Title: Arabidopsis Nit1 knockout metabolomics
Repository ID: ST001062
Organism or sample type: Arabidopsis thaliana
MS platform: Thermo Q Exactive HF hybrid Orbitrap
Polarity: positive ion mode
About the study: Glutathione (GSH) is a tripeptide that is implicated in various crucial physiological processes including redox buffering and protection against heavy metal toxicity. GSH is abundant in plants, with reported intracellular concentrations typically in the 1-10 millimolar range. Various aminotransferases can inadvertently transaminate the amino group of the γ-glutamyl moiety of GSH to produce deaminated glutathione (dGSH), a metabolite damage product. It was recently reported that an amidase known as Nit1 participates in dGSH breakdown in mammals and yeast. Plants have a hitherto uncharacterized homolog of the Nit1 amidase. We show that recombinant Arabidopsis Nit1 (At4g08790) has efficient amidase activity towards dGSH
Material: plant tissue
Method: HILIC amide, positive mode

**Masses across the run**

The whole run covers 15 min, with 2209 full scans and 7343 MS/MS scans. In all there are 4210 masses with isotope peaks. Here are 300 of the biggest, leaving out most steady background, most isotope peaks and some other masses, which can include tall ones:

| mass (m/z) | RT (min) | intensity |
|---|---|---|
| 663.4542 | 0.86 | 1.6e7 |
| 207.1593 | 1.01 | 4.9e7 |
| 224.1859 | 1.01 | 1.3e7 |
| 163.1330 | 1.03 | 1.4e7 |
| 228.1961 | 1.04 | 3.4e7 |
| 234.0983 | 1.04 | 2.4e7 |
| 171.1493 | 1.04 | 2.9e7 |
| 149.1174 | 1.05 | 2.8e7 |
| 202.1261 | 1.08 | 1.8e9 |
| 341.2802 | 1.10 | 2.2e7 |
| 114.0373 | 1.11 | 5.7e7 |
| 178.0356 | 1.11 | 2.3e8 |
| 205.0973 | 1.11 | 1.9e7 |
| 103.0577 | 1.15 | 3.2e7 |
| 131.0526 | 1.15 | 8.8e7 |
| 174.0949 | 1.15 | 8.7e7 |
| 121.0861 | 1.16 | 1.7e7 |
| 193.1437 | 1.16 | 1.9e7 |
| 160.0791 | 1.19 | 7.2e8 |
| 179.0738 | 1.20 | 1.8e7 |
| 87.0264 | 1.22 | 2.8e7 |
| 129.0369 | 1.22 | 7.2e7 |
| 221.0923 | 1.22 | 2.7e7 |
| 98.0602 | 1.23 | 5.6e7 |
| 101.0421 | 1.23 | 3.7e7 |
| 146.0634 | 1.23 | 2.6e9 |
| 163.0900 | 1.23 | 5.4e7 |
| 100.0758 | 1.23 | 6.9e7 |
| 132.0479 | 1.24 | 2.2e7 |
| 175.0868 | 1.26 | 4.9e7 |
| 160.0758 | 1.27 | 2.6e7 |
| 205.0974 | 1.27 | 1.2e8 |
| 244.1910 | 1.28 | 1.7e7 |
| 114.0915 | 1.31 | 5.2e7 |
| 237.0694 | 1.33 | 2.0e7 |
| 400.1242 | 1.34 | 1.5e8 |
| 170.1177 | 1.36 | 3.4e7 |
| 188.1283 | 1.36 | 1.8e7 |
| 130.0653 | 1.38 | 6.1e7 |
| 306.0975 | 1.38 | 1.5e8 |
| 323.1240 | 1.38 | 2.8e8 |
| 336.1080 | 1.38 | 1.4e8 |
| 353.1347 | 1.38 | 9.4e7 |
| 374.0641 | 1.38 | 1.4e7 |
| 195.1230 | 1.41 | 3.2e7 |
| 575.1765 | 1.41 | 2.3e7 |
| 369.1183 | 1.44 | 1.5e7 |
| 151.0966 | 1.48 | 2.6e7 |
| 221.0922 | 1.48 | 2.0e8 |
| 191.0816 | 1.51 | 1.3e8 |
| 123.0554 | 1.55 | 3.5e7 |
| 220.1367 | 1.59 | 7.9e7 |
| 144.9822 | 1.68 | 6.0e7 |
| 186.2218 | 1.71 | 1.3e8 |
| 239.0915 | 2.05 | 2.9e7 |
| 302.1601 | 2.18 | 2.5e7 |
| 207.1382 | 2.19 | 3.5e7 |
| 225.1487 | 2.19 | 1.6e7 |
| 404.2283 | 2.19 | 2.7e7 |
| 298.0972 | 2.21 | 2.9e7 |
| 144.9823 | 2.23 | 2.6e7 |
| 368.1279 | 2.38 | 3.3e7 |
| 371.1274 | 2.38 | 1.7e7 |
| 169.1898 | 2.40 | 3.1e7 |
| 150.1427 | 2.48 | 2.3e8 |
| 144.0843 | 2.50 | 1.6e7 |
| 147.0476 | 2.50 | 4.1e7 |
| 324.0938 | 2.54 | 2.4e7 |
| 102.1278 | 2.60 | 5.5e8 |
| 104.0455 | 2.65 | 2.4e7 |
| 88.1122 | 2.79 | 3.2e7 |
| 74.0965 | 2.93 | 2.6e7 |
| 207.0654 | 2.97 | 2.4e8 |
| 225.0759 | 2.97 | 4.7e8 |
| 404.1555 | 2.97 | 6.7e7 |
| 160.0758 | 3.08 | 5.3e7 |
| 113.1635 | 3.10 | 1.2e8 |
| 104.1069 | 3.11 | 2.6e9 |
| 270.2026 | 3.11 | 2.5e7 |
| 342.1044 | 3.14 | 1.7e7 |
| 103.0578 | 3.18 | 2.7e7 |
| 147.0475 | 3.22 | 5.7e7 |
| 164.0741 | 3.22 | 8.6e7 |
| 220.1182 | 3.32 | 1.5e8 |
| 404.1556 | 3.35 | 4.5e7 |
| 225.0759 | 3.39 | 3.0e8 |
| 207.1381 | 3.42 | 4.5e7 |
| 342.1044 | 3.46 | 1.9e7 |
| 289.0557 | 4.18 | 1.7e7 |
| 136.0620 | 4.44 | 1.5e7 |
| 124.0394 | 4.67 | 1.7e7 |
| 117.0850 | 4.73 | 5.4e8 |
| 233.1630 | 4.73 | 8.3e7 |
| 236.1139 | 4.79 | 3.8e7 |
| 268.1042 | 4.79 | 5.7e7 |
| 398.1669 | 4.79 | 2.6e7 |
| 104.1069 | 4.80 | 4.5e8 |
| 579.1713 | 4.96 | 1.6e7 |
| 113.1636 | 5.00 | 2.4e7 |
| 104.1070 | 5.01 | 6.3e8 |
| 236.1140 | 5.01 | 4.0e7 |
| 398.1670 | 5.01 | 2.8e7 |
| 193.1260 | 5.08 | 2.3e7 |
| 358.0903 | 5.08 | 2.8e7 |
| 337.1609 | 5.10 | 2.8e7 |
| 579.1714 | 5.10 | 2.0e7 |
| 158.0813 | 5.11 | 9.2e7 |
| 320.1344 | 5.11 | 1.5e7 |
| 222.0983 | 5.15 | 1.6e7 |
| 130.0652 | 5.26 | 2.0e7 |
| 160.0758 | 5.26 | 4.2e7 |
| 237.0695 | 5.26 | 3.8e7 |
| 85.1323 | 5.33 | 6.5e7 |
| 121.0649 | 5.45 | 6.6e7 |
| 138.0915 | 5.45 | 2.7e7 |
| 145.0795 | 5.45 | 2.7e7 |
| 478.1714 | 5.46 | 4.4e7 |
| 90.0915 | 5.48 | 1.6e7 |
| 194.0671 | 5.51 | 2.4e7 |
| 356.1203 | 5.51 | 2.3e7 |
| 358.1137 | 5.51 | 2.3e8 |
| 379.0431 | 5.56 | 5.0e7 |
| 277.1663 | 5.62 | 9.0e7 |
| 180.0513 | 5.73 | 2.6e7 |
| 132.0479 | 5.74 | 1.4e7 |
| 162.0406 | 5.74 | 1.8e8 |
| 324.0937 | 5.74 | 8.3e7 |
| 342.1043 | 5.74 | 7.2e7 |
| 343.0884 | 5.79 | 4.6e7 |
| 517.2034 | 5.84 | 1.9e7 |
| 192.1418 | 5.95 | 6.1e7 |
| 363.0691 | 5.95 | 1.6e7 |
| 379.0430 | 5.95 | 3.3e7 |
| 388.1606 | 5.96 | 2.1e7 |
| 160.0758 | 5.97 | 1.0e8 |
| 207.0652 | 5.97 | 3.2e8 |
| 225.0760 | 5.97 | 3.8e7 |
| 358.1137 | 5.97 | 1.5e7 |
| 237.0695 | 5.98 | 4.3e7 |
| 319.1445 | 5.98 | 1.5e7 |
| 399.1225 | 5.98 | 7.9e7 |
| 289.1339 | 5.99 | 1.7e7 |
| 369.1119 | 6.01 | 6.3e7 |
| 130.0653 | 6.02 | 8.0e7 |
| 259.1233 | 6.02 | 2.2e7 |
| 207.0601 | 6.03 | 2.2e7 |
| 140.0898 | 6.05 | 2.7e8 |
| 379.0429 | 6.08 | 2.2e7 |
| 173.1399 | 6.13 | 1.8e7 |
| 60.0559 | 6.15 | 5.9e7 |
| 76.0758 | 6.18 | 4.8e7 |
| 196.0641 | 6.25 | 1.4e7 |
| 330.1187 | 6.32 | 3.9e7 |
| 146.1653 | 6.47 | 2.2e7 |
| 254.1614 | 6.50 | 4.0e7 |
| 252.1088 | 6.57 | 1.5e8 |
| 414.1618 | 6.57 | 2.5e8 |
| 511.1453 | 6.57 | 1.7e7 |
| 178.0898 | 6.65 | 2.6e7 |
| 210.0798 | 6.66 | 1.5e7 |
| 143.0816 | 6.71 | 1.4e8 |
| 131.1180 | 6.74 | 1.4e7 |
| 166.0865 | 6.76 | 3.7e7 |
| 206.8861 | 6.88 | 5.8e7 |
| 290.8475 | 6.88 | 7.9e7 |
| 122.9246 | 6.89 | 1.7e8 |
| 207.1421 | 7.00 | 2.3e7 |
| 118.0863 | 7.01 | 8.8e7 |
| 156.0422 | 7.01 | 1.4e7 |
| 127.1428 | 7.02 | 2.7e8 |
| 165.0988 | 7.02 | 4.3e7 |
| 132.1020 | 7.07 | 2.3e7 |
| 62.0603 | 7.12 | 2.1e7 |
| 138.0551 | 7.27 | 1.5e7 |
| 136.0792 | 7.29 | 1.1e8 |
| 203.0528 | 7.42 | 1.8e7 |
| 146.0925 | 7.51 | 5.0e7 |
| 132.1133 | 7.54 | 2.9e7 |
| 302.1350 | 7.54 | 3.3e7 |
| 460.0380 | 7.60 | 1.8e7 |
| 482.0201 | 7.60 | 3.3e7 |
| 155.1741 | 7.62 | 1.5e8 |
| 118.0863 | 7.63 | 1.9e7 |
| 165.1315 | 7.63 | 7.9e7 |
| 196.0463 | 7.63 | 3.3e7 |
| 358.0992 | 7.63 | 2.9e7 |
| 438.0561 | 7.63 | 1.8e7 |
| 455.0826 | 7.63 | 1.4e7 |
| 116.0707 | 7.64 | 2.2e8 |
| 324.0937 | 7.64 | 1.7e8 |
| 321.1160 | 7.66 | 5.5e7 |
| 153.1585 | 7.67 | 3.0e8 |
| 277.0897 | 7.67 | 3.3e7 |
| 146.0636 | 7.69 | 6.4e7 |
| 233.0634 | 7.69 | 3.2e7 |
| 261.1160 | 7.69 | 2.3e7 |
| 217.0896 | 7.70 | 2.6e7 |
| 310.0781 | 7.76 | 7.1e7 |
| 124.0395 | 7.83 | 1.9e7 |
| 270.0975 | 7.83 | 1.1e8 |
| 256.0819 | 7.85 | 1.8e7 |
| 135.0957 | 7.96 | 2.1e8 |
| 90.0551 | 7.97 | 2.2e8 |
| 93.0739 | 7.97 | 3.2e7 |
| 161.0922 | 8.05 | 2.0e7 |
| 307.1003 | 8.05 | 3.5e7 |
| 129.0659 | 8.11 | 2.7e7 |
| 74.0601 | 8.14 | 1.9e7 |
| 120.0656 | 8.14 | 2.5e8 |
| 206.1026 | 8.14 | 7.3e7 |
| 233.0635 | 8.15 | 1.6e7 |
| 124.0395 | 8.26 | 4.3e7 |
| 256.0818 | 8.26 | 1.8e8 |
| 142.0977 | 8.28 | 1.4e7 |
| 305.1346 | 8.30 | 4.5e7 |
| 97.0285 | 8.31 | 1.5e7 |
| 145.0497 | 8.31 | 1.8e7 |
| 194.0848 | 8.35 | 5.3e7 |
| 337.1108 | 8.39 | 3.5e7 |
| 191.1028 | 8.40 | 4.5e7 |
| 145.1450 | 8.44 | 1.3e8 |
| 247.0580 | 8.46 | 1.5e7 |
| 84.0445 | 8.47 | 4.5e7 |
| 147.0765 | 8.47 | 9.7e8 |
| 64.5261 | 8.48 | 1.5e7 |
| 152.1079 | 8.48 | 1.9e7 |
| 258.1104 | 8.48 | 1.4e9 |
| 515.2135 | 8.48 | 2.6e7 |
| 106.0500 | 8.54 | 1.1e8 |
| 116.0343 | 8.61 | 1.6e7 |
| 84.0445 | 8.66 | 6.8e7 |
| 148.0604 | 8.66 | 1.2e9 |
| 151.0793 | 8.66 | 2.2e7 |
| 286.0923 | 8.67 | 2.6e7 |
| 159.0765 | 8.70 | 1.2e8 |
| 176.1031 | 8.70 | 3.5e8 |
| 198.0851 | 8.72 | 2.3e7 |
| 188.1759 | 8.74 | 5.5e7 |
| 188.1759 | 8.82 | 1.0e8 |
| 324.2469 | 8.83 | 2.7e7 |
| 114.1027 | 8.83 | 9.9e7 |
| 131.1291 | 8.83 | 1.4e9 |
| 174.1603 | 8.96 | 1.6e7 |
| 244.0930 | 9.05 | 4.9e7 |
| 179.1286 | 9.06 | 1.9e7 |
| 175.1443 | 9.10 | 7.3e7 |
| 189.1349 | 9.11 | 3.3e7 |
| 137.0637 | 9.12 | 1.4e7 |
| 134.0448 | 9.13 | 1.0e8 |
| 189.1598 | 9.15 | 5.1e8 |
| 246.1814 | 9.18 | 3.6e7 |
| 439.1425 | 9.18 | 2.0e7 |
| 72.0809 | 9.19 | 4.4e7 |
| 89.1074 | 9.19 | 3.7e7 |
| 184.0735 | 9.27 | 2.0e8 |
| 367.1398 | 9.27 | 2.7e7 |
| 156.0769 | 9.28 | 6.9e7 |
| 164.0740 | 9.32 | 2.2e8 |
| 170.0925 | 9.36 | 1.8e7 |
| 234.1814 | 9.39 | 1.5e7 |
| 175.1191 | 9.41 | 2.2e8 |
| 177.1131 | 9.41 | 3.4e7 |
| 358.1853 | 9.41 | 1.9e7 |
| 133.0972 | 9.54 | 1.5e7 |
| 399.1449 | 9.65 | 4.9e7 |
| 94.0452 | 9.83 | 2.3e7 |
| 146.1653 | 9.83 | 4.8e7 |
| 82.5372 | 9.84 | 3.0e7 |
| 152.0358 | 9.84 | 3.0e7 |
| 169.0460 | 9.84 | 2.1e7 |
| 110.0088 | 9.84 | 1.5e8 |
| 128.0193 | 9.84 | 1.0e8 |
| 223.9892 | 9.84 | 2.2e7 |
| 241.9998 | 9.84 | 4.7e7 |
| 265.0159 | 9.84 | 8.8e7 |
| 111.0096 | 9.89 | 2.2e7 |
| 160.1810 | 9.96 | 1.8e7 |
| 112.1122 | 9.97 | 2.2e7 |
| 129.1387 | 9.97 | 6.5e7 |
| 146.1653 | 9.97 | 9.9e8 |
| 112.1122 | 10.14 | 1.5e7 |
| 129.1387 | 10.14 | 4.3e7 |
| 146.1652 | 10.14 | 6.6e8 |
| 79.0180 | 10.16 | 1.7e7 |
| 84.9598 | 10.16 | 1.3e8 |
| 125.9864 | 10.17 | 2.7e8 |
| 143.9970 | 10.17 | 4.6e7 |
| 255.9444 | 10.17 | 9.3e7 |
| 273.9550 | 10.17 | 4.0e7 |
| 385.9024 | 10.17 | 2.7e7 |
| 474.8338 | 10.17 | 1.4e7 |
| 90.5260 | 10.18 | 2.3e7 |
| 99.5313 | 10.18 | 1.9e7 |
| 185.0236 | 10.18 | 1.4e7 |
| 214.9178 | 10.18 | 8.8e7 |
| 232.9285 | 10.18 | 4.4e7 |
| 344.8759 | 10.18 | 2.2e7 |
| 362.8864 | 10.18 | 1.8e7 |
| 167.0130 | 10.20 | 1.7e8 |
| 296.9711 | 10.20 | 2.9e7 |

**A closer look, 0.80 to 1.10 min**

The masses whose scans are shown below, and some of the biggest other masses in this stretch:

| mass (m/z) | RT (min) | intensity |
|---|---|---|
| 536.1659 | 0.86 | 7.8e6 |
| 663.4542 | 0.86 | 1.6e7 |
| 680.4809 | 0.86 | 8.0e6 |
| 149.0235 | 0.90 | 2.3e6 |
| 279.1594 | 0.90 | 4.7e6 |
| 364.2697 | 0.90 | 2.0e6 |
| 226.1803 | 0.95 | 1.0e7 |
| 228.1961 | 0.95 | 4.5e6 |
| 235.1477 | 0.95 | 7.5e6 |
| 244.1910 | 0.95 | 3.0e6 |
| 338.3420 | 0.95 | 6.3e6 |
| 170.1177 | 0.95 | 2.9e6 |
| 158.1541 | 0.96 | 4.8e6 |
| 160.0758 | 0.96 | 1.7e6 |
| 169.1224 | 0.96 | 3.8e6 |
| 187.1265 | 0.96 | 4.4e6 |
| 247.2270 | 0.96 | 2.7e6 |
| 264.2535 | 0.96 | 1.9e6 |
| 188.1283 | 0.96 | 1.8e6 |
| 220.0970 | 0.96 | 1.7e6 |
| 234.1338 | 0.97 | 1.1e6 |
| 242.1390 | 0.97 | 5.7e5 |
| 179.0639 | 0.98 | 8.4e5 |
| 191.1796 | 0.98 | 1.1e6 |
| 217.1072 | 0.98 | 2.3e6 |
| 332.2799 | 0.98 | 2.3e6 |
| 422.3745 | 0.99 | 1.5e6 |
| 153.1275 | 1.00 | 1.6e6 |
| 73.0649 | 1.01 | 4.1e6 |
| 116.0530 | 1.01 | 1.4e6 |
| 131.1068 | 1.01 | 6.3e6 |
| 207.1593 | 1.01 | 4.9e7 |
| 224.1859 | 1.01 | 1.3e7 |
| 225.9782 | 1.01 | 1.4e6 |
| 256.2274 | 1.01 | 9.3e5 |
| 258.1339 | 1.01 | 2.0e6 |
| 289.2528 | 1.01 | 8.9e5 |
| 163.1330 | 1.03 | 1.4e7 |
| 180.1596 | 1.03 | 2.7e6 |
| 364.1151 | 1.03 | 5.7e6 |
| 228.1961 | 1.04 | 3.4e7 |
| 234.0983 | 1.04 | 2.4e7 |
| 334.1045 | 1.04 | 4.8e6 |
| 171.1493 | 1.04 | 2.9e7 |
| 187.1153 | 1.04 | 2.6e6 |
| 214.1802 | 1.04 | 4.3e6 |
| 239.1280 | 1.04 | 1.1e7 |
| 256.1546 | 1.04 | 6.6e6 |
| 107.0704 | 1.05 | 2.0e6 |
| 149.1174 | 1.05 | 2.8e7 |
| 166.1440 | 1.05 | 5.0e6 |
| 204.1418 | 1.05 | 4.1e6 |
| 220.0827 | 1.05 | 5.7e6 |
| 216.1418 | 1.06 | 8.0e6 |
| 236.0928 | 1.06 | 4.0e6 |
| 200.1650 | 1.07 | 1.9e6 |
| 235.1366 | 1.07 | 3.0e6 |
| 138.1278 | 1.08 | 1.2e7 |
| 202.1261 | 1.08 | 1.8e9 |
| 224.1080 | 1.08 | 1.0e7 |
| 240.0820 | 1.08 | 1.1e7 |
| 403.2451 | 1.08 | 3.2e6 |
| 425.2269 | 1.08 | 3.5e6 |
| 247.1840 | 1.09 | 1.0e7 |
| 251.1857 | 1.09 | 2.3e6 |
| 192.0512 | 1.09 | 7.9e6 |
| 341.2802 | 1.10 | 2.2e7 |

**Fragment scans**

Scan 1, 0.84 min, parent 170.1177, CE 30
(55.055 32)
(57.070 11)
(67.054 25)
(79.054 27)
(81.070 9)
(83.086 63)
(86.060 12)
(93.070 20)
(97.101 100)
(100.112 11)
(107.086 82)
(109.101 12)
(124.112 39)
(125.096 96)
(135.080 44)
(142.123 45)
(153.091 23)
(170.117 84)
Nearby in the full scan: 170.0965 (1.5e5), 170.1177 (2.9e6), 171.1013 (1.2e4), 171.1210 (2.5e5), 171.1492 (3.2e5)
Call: The ion is C9H16NO2+. (p = 1.00).
Assigned peaks:
55.055: C4H7+
57.070: C4H9+
67.054: C5H7+
79.054: C6H7+ (C3H9NO2 lost)
81.070: C6H9+ (C3H7NO2 lost)
83.086: C6H11+ (C3H5NO2 lost)
86.060: C4H8NO+ (C5H8O lost)
93.070: C7H9+ (C2H7NO2 lost)
97.101: C7H13+ (C2H3NO2 lost)
100.112: C6H14N+ (C3H2O2 lost)
107.086: C8H11+ (CH5NO2 lost)
109.101: C8H13+ (CH3NO2 lost)
124.112: C8H14N+ (CH2O2 lost)
125.096: C8H13O+ (CH3NO lost)
135.080: C9H11O+ (H2O + NH3 lost)
142.123: C8H16NO+ (CO lost)
153.091: C9H13O2+ (NH3 lost)
170.117: C9H16NO2+ precursor

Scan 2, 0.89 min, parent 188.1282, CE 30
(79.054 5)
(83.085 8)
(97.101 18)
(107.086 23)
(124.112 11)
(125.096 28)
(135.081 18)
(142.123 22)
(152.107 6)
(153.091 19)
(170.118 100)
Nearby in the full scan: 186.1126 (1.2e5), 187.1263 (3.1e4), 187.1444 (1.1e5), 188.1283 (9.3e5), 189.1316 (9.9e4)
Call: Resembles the [M+H]+ spectrum of Azelaic acid (O=C(O)CCCCCCCC(=O)O, m/z 189.1121); the precursor differs by +HN -O. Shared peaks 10, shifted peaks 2. Likely C9H17NO3, observed as [M+H]+. Suggests O replaced by NH (such as acid to amide). The link is tentative.
Assigned peaks:
79.054: C6H7+
83.085: C6H11+
97.101: C7H13+ (C2H5NO3 lost)
107.086: C8H11+
124.112: C8H14N+ (CH2O2 + H2O lost)
125.096: C8H13O+ (CH5NO2 lost)
135.081: C9H11O+ (2 H2O + NH3 lost)
142.123: C8H16NO+ (CH2O2 lost)
152.107: C9H14NO+ (2 H2O lost)
153.091: C9H13O2+ (H2O + NH3 lost)
170.118: C9H16NO2+ (H2O lost)

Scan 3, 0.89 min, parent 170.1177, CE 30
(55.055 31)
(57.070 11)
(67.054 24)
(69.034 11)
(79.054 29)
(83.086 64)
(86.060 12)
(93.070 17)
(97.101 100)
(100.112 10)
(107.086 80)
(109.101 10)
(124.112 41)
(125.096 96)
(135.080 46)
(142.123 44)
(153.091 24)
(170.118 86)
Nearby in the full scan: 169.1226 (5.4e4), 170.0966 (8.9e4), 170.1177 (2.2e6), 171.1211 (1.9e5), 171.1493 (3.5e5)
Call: The ion is C9H16NO2+. (p = 1.00).
Assigned peaks:
55.055: C4H7+
57.070: C4H9+
67.054: C5H7+
69.034: C4H5O+
79.054: C6H7+ (C3H9NO2 lost)
83.086: C6H11+ (C3H5NO2 lost)
86.060: C4H8NO+ (C5H8O lost)
93.070: C7H9+ (C2H7NO2 lost)
97.101: C7H13+ (C2H3NO2 lost)
100.112: C6H14N+ (C3H2O2 lost)
107.086: C8H11+ (CH5NO2 lost)
109.101: C8H13+ (CH3NO2 lost)
124.112: C8H14N+ (CH2O2 lost)
125.096: C8H13O+ (CH3NO lost)
135.080: C9H11O+ (H2O + NH3 lost)
142.123: C8H16NO+ (CO lost)
153.091: C9H13O2+ (NH3 lost)
170.118: C9H16NO2+ precursor

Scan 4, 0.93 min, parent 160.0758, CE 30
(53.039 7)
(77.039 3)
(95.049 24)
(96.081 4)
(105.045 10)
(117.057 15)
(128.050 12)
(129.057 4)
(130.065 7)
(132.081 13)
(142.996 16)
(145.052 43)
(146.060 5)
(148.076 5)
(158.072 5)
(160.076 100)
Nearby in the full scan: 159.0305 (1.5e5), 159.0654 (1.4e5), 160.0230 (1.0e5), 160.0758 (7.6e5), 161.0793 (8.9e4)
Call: The ion is C10H10NO+. (p = 0.99).
Assigned peaks:
53.039: C4H5+
77.039: C6H5+ (C4H5NO lost)
95.049: C6H7O+ (C4H3N lost)
117.057: C8H7N+•
128.050: C9H6N+ (CH4O lost)
130.065: C9H8N+ (CH2O lost)
132.081: C9H10N+ (CO lost)
145.052: C9H7NO+•
146.060: C9H8NO+ (CH2 lost)

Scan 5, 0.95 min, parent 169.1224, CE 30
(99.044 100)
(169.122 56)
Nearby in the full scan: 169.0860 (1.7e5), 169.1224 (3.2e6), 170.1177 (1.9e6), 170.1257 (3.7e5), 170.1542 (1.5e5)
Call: The ion is C10H17O2+. Possibly formed in the source. (p = 1.00).
Assigned peaks:
99.044: C5H7O2+ (C5H10 lost)
169.122: C10H17O2+ precursor

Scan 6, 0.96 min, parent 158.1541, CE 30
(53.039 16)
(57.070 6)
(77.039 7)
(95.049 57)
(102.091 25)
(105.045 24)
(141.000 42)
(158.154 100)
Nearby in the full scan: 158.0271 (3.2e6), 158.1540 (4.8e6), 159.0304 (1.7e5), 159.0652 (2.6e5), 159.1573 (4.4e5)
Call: C9H20NO+; most likely C9H19NO as [M+H]+. No structure assigned.

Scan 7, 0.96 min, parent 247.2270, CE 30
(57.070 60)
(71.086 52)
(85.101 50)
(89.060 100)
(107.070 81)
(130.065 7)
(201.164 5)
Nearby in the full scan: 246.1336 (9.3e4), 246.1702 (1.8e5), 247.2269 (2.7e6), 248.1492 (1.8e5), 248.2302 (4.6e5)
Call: [M+H]+ of C14H30O3; a weak lead is 2-(2-decoxyethoxy)ethanol, CCCCCCCCCCOCCOCCO or something close to it. (p = 0.69). Class: Organooxygen compounds.
Assigned peaks:
57.070: C4H9+
71.086: C5H11+
85.101: C6H13+
107.070: C4H11O3+

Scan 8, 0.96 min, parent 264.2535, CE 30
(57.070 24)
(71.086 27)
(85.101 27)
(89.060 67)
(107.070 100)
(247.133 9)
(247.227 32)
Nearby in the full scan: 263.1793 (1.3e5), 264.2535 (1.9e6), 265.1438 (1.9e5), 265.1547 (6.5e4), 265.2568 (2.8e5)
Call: Elutes with scan 7, and together they fit one molecule, C14H30O3, as [M+H]+ there and [M+NH4]+ here. That would make the ion C14H34NO3+.
Assigned peaks:
57.070: C4H9+
71.086: C5H11+
85.101: C6H13+
107.070: C4H11O3+
247.227: C14H31O3+ (NH3 lost)
Ranked candidates for C14H30O3 [M+NH4]+:
2-(2-decoxyethoxy)ethanol, CCCCCCCCCCOCCOCCO 0.24
2-[2-(8-methylnonoxy)ethoxy]ethanol, CC(C)CCCCCCCOCCOCCO 0.08
2-[2-(7-methylnonoxy)ethoxy]ethanol, CCC(C)CCCCCCOCCOCCO 0.04
not listed 0.64

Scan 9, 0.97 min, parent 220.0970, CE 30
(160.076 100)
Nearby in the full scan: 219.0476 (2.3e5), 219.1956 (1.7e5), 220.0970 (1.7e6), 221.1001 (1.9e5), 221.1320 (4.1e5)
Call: The ion is C12H14NO3+. (p = 0.98).
Assigned peaks:
160.076: C10H10NO+ (C2H4O2 lost)

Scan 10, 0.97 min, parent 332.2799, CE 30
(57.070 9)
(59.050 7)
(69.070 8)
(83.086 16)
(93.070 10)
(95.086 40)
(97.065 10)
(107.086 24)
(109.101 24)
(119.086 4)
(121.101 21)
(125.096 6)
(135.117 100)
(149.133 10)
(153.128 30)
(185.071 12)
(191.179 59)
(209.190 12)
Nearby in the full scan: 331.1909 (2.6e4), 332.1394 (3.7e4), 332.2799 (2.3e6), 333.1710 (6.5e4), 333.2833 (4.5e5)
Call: C18H38NO4+; most likely C18H34O4 as [M+NH4]+. No structure assigned. (p = 0.89).
Assigned peaks:
57.070: C4H9+
59.050: C3H7O+
69.070: C5H9+
83.086: C6H11+
93.070: C7H9+
95.086: C7H11+
97.065: C6H9O+
107.086: C8H11+
109.101: C8H13+
119.086: C9H11+
121.101: C9H13+
125.096: C8H13O+
135.117: C10H15+
149.133: C11H17+
153.128: C10H17O+
Ranked candidates for C18H34O4 [M+NH4]+:
CC(C)CC(C)(C#CC(C)(CC(C)C)OCCO)OCCO 0.29
not listed 0.71

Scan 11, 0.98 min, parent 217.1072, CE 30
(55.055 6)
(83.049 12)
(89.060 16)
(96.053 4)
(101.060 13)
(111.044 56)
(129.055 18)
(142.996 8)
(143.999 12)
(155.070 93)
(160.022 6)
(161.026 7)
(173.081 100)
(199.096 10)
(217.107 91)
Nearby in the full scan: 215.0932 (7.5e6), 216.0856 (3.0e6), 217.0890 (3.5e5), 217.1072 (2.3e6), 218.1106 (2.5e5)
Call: The ion is C10H17O5+. (p = 0.99).
Assigned peaks:
55.055: C4H7+
83.049: C5H7O+
89.060: C4H9O2+
101.060: C5H9O2+
111.044: C6H7O2+
129.055: C6H9O3+ (C4H8O2 lost)
155.070: C8H11O3+ (C2H6O2 lost)
173.081: C8H13O4+ (C2H4O lost)
199.096: C10H15O4+ (H2O lost)
217.107: C10H17O5+ precursor

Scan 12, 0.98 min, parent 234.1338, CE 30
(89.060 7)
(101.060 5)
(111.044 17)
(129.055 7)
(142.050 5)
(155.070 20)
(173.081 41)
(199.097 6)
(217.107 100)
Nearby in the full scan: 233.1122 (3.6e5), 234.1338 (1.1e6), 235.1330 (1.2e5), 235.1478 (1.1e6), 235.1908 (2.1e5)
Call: The ion is C10H20NO5+. (p = 1.00).
Assigned peaks:
89.060: C4H9O2+
101.060: C5H9O2+
111.044: C6H7O2+
129.055: C6H9O3+
155.070: C8H11O3+
173.081: C8H13O4+ (C2H7NO lost)
199.097: C10H15O4+ (H2O + NH3 lost)
217.107: C10H17O5+ (NH3 lost)

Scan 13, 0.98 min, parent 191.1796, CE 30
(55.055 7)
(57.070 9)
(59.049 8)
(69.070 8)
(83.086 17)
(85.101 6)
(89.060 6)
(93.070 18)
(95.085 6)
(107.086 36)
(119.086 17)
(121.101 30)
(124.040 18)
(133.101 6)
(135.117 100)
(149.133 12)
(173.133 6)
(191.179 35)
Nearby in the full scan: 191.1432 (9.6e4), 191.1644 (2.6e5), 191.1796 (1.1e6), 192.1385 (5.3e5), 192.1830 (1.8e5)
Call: The ion is C14H23+. Possibly formed in the source. (p = 1.00).
Assigned peaks:
55.055: C4H7+
57.070: C4H9+
69.070: C5H9+
83.086: C6H11+
85.101: C6H13+
93.070: C7H9+ (C7H14 lost)
95.085: C7H11+ (C7H12 lost)
107.086: C8H11+ (C6H12 lost)
119.086: C9H11+ (C5H12 lost)
121.101: C9H13+ (C5H10 lost)
133.101: C10H13+ (C4H10 lost)
135.117: C10H15+ (C4H8 lost)
149.133: C11H17+ (C3H6 lost)
191.179: C14H23+ precursor

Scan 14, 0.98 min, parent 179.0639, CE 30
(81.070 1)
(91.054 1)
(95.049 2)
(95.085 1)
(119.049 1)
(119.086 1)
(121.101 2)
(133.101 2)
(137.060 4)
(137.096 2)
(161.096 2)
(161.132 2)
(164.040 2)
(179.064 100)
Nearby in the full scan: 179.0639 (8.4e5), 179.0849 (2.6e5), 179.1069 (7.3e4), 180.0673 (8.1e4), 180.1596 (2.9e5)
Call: Fragments with one fitting formula: 119.086 C9H11+, 91.054 C7H7+.

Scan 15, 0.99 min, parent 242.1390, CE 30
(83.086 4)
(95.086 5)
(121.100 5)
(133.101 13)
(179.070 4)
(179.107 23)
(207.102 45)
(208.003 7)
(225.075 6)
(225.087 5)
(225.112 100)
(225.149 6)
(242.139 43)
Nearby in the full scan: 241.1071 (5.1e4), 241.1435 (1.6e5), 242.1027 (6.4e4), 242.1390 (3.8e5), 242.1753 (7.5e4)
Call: The ion is C12H20NO4+. (p = 0.99).
Assigned peaks:
83.086: C6H11+
95.086: C7H11+
121.100: C9H13+
133.101: C10H13+
179.070: C10H11O3+
179.107: C11H15O2+ (CH5NO2 lost)
207.102: C12H15O3+ (H2O + NH3 lost)
225.112: C12H17O4+ (NH3 lost)
242.139: C12H20NO4+ precursor

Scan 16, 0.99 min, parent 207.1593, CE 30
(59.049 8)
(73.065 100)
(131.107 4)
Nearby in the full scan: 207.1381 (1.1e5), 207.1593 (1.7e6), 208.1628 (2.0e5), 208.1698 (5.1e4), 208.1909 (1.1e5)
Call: C10H23O4+; most likely C10H22O4 as [M+H]+. No structure assigned. (p = 0.99). Class: Organooxygen compounds.
Assigned peaks:
59.049: C3H7O+
73.065: C4H9O+
131.107: C7H15O2+ (C3H8O2 lost)
Ranked candidates for C10H22O4 [M+H]+:
COCC(C)OCC(C)OCC(C)O 0.44
2-[2-(2-methoxypropoxy)propoxy]propan-1-ol, COC(C)COC(C)COC(C)CO 0.04
not listed 0.52

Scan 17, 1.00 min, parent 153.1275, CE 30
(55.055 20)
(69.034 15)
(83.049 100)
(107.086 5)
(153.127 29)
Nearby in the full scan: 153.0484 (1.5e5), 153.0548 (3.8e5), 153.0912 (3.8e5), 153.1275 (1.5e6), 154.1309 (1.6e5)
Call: Elutes with scan 10, whose fragments include this mass, so it may be a piece broken off in the ion source. Going by this scan only: The ion is C10H17O+. (p = 1.00).
Assigned peaks:
55.055: C4H7+ (C6H10O lost)
69.034: C4H5O+ (C6H12 lost)
83.049: C5H7O+ (C5H10 lost)
107.086: C8H11+ (C2H6O lost)
153.127: C10H17O+ precursor

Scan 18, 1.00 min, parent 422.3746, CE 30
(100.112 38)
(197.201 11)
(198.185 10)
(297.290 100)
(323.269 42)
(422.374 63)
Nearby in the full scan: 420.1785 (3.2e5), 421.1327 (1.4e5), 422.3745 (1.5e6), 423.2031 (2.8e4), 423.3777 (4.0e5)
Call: C25H48N3O2+; most likely C25H47N3O2 as [M+H]+. No structure assigned. (p = 0.98).
Assigned peaks:
100.112: C6H14N+
197.201: C12H25N2+
198.185: C12H24NO+
297.290: C18H37N2O+
323.269: C19H35N2O2+ (C6H13N lost)
422.374: C25H48N3O2+ precursor
Ranked candidates for C25H47N3O2 [M+H]+:
O=C(CCCCCCCCCCCNC(=O)NC1CCCCC1)NC1CCCCC1 (in silico) 0.23
not listed 0.77

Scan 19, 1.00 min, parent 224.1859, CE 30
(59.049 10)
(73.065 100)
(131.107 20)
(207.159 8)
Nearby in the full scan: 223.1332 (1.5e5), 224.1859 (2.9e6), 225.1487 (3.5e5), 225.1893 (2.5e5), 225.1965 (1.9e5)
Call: Appears at about the same time as scan 16, and together they fit one molecule, C10H22O4, as [M+H]+ there and [M+NH4]+ here. The ion is then C10H26NO4+.
Assigned peaks:
59.049: C3H7O+
73.065: C4H9O+
131.107: C7H15O2+
207.159: C10H23O4+ (NH3 lost)
Ranked candidates for C10H22O4 [M+NH4]+:
COCC(C)OCC(C)OCC(C)O 0.25
not listed 0.75

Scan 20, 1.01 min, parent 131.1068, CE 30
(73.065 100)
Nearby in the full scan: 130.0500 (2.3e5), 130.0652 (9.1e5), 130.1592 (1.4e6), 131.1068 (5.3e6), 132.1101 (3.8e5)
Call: C7H15O2+; most likely C7H14O2 as [M+H]+. No structure assigned. (p = 0.78).
Assigned peaks:
73.065: C4H9O+ (C3H6O lost)

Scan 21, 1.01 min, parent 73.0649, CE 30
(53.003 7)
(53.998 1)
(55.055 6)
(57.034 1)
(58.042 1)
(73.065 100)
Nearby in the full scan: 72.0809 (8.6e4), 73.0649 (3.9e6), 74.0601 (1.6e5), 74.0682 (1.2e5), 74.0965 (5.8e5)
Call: Appears at about the same time as scan 16, whose fragments include this mass, so it may be a piece formed before the scan. Without that clue: C4H9O+; most likely C4H8O as [M+H]+. No structure assigned.

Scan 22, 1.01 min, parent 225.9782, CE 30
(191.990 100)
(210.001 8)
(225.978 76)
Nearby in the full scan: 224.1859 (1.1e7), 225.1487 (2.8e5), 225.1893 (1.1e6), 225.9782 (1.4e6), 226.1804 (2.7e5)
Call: Precursor loses H2S to 191.990. Ranked ion formulas (unconfirmed): C6H5NNaO5S+, score 0.13.

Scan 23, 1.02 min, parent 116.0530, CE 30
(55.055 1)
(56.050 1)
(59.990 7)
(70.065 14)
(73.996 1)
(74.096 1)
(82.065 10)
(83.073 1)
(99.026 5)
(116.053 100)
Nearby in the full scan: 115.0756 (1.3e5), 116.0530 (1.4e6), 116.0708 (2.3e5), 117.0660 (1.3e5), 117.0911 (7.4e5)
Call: The ion is C5H10NS+. (p = 1.00).
Assigned peaks:
55.055: C4H7+ (CH3NS lost)
56.050: C3H6N+ (C2H4S lost)
59.990: CH2NS+ (C4H8 lost)
70.065: C4H8N+ (CH2S lost)
82.065: C5H8N+ (H2S lost)
99.026: C5H7S+ (NH3 lost)
116.053: C5H10NS+ precursor

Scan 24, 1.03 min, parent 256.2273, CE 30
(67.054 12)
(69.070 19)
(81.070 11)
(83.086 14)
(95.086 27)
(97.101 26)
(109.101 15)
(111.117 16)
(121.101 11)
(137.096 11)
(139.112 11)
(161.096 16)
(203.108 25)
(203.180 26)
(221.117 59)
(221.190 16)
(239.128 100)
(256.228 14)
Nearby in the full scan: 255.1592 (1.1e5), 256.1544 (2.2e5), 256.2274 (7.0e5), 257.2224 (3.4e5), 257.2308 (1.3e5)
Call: Best ion formula, uncertain: C15H30NO2+. (p = 0.89).
Assigned peaks:
67.054: C5H7+
69.070: C5H9+
81.070: C6H9+
83.086: C6H11+
95.086: C7H11+
97.101: C7H13+
109.101: C8H13+
111.117: C8H15+
121.101: C9H13+
137.096: C9H13O+
139.112: C9H15O+
203.180: C15H23+ (2 H2O + NH3 lost)
221.190: C15H25O+ (H2O + NH3 lost)
256.228: C15H30NO2+ precursor

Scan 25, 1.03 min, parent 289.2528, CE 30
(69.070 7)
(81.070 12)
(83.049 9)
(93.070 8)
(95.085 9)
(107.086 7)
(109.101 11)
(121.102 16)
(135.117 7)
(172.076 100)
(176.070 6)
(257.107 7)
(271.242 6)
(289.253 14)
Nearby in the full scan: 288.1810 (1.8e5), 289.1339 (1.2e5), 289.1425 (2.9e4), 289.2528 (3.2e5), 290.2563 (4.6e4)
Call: The ion is C20H33O+. Some main peaks are unassigned, so the spectrum may be mixed.

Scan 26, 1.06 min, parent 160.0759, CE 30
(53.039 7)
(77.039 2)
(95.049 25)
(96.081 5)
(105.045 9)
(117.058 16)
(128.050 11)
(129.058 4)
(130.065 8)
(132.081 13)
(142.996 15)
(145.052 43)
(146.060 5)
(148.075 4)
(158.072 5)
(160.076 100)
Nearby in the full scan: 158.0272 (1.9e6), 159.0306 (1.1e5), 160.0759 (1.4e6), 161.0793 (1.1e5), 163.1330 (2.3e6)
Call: The ion is C10H10NO+. Possibly formed in the source. (p = 0.99).
Assigned peaks:
53.039: C4H5+
77.039: C6H5+ (C4H5NO lost)
95.049: C6H7O+ (C4H3N lost)
117.058: C8H7N+•
128.050: C9H6N+ (CH4O lost)
130.065: C9H8N+ (CH2O lost)
132.081: C9H10N+ (CO lost)
145.052: C9H7NO+•
146.060: C9H8NO+ (CH2 lost)

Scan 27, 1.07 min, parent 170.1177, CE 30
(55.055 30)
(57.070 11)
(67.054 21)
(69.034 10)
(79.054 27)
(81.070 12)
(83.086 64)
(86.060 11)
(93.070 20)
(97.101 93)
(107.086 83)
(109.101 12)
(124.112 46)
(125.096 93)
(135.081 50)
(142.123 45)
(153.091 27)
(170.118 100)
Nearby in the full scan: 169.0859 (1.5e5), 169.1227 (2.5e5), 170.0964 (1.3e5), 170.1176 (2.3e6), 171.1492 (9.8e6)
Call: The ion is C9H16NO2+. (p = 1.00).
Assigned peaks:
55.055: C4H7+
57.070: C4H9+
67.054: C5H7+
69.034: C4H5O+
79.054: C6H7+ (C3H9NO2 lost)
81.070: C6H9+ (C3H7NO2 lost)
83.086: C6H11+ (C3H5NO2 lost)
86.060: C4H8NO+ (C5H8O lost)
93.070: C7H9+ (C2H7NO2 lost)
97.101: C7H13+ (C2H3NO2 lost)
107.086: C8H11+ (CH5NO2 lost)
109.101: C8H13+ (CH3NO2 lost)
124.112: C8H14N+ (CH2O2 lost)
125.096: C8H13O+ (CH3NO lost)
135.081: C9H11O+ (H2O + NH3 lost)
142.123: C8H16NO+ (CO lost)
153.091: C9H13O2+ (NH3 lost)
170.118: C9H16NO2+ precursor

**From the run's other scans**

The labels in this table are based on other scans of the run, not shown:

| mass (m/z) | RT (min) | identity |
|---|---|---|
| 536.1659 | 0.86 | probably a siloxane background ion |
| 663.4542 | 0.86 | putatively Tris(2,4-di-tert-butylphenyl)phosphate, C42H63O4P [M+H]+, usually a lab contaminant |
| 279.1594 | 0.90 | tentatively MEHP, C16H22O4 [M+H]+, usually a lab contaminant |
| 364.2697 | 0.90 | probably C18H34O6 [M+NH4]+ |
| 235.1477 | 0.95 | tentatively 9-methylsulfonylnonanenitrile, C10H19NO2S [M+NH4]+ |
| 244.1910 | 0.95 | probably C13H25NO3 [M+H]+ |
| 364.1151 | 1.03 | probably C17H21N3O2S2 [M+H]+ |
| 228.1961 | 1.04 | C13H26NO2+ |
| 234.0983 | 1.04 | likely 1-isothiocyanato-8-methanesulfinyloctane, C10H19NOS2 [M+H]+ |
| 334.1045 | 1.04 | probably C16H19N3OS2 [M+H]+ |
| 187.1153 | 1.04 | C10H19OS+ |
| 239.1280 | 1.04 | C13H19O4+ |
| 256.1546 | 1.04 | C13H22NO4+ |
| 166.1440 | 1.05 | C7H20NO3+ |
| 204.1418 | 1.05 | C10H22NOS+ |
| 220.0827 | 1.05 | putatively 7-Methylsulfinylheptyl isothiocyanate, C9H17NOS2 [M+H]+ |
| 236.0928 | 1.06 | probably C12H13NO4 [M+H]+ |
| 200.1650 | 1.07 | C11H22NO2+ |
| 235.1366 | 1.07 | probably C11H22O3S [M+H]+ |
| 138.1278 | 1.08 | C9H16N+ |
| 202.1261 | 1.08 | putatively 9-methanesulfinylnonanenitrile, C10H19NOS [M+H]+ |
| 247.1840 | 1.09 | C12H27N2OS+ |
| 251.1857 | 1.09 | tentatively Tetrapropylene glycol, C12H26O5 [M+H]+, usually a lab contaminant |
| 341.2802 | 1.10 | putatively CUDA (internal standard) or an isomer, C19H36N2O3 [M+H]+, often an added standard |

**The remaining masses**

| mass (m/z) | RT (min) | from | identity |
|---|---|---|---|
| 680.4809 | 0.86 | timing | probably [M+NH4]+ of the molecule that gives 663.4542 (putatively Tris(2,4-di-tert-butylphenyl)phosphate), usually a lab contaminant |
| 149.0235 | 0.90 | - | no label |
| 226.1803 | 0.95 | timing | probably [M+H-H2O]+ of the molecule that gives 244.1910 (C13H25NO3) |
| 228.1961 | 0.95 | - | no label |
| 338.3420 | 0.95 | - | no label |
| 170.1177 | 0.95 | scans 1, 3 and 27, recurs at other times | C9H16NO2+ (perhaps background, or a peak's tail) |
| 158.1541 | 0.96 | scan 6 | probably C9H19NO [M+H]+ |
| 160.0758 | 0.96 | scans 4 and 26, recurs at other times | C10H10NO+ (perhaps background, or a peak's tail) |
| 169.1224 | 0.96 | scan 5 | C10H17O2+ |
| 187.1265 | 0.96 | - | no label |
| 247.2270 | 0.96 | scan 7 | tentatively 2-(2-decoxyethoxy)ethanol or an isomer, C14H30O3 [M+H]+, usually a lab contaminant |
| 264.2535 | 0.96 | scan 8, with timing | probably [M+NH4]+ of the molecule that gives 247.2270 (tentatively 2-(2-decoxyethoxy)ethanol or an isomer), usually a lab contaminant |
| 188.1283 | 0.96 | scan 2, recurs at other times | probably C9H17NO3 [M+H]+ (perhaps background, or a peak's tail) |
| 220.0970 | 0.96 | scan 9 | C12H14NO3+ |
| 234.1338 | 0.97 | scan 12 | C10H20NO5+ |
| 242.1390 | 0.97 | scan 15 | C12H20NO4+ |
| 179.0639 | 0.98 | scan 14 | no label |
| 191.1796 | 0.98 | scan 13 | C14H23+ |
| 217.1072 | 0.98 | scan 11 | C10H17O5+ |
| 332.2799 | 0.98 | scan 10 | probably C18H34O4 [M+NH4]+ |
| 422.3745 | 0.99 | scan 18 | probably C25H47N3O2 [M+H]+ |
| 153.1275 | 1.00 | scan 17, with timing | C10H17O+, probably an in-source fragment of the molecule that gives 332.2799 (C18H34O4) |
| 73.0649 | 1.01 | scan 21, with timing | C4H9O+, probably an in-source fragment of the molecule that gives 207.1593 (C10H22O4) |
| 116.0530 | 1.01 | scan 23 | C5H10NS+ |
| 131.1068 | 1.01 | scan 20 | probably C7H14O2 [M+H]+ |
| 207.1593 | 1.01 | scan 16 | probably C10H22O4 [M+H]+ |
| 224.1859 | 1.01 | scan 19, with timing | probably [M+NH4]+ of the molecule that gives 207.1593 (C10H22O4) |
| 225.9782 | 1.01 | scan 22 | no label |
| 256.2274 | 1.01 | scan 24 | tentatively C15H30NO2+ |
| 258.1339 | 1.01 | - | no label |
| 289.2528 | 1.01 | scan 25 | probably C20H33O+ (the spectrum may be mixed) |
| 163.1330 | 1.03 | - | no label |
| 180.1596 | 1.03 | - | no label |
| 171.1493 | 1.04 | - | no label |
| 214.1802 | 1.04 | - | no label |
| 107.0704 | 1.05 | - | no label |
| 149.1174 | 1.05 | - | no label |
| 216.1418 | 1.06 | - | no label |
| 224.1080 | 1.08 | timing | probably [M+Na]+ of the molecule that gives 202.1261 (putatively 9-methanesulfinylnonanenitrile) |
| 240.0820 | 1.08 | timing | probably [M+K]+ of the molecule that gives 202.1261 (putatively 9-methanesulfinylnonanenitrile) |
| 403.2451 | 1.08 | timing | probably [2M+H]+ of the molecule that gives 202.1261 (putatively 9-methanesulfinylnonanenitrile) |
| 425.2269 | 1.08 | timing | probably [2M+Na]+ of the molecule that gives 202.1261 (putatively 9-methanesulfinylnonanenitrile) |
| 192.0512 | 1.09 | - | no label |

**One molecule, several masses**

- At 0.86 min, 2 masses probably come from one molecule, putatively Tris(2,4-di-tert-butylphenyl)phosphate (C42H63O4P), usually a lab contaminant: 663.4542 [M+H]+ and 680.4809 [M+NH4]+.
- At 0.95 min, 2 masses probably come from one molecule, C13H25NO3: 244.1910 [M+H]+ and 226.1803 [M+H-H2O]+.
- At 0.96 min, 2 masses probably come from one molecule, tentatively 2-(2-decoxyethoxy)ethanol or an isomer (C14H30O3), usually a lab contaminant: 247.2270 [M+H]+ and 264.2535 [M+NH4]+.
- At 0.98 min, 2 masses probably come from one molecule, C18H34O4: 332.2799 [M+NH4]+ and 153.1275 fragment.
- At 1.01 min, 3 masses probably come from one molecule, C10H22O4: 207.1593 [M+H]+, 224.1859 [M+NH4]+ and 73.0649 fragment.
- At 1.08 min, 5 masses probably come from one molecule, putatively 9-methanesulfinylnonanenitrile (C10H19NOS): 202.1261 [M+H]+, 224.1080 [M+Na]+, 240.0820 [M+K]+, 403.2451 [2M+H]+ and 425.2269 [2M+Na]+.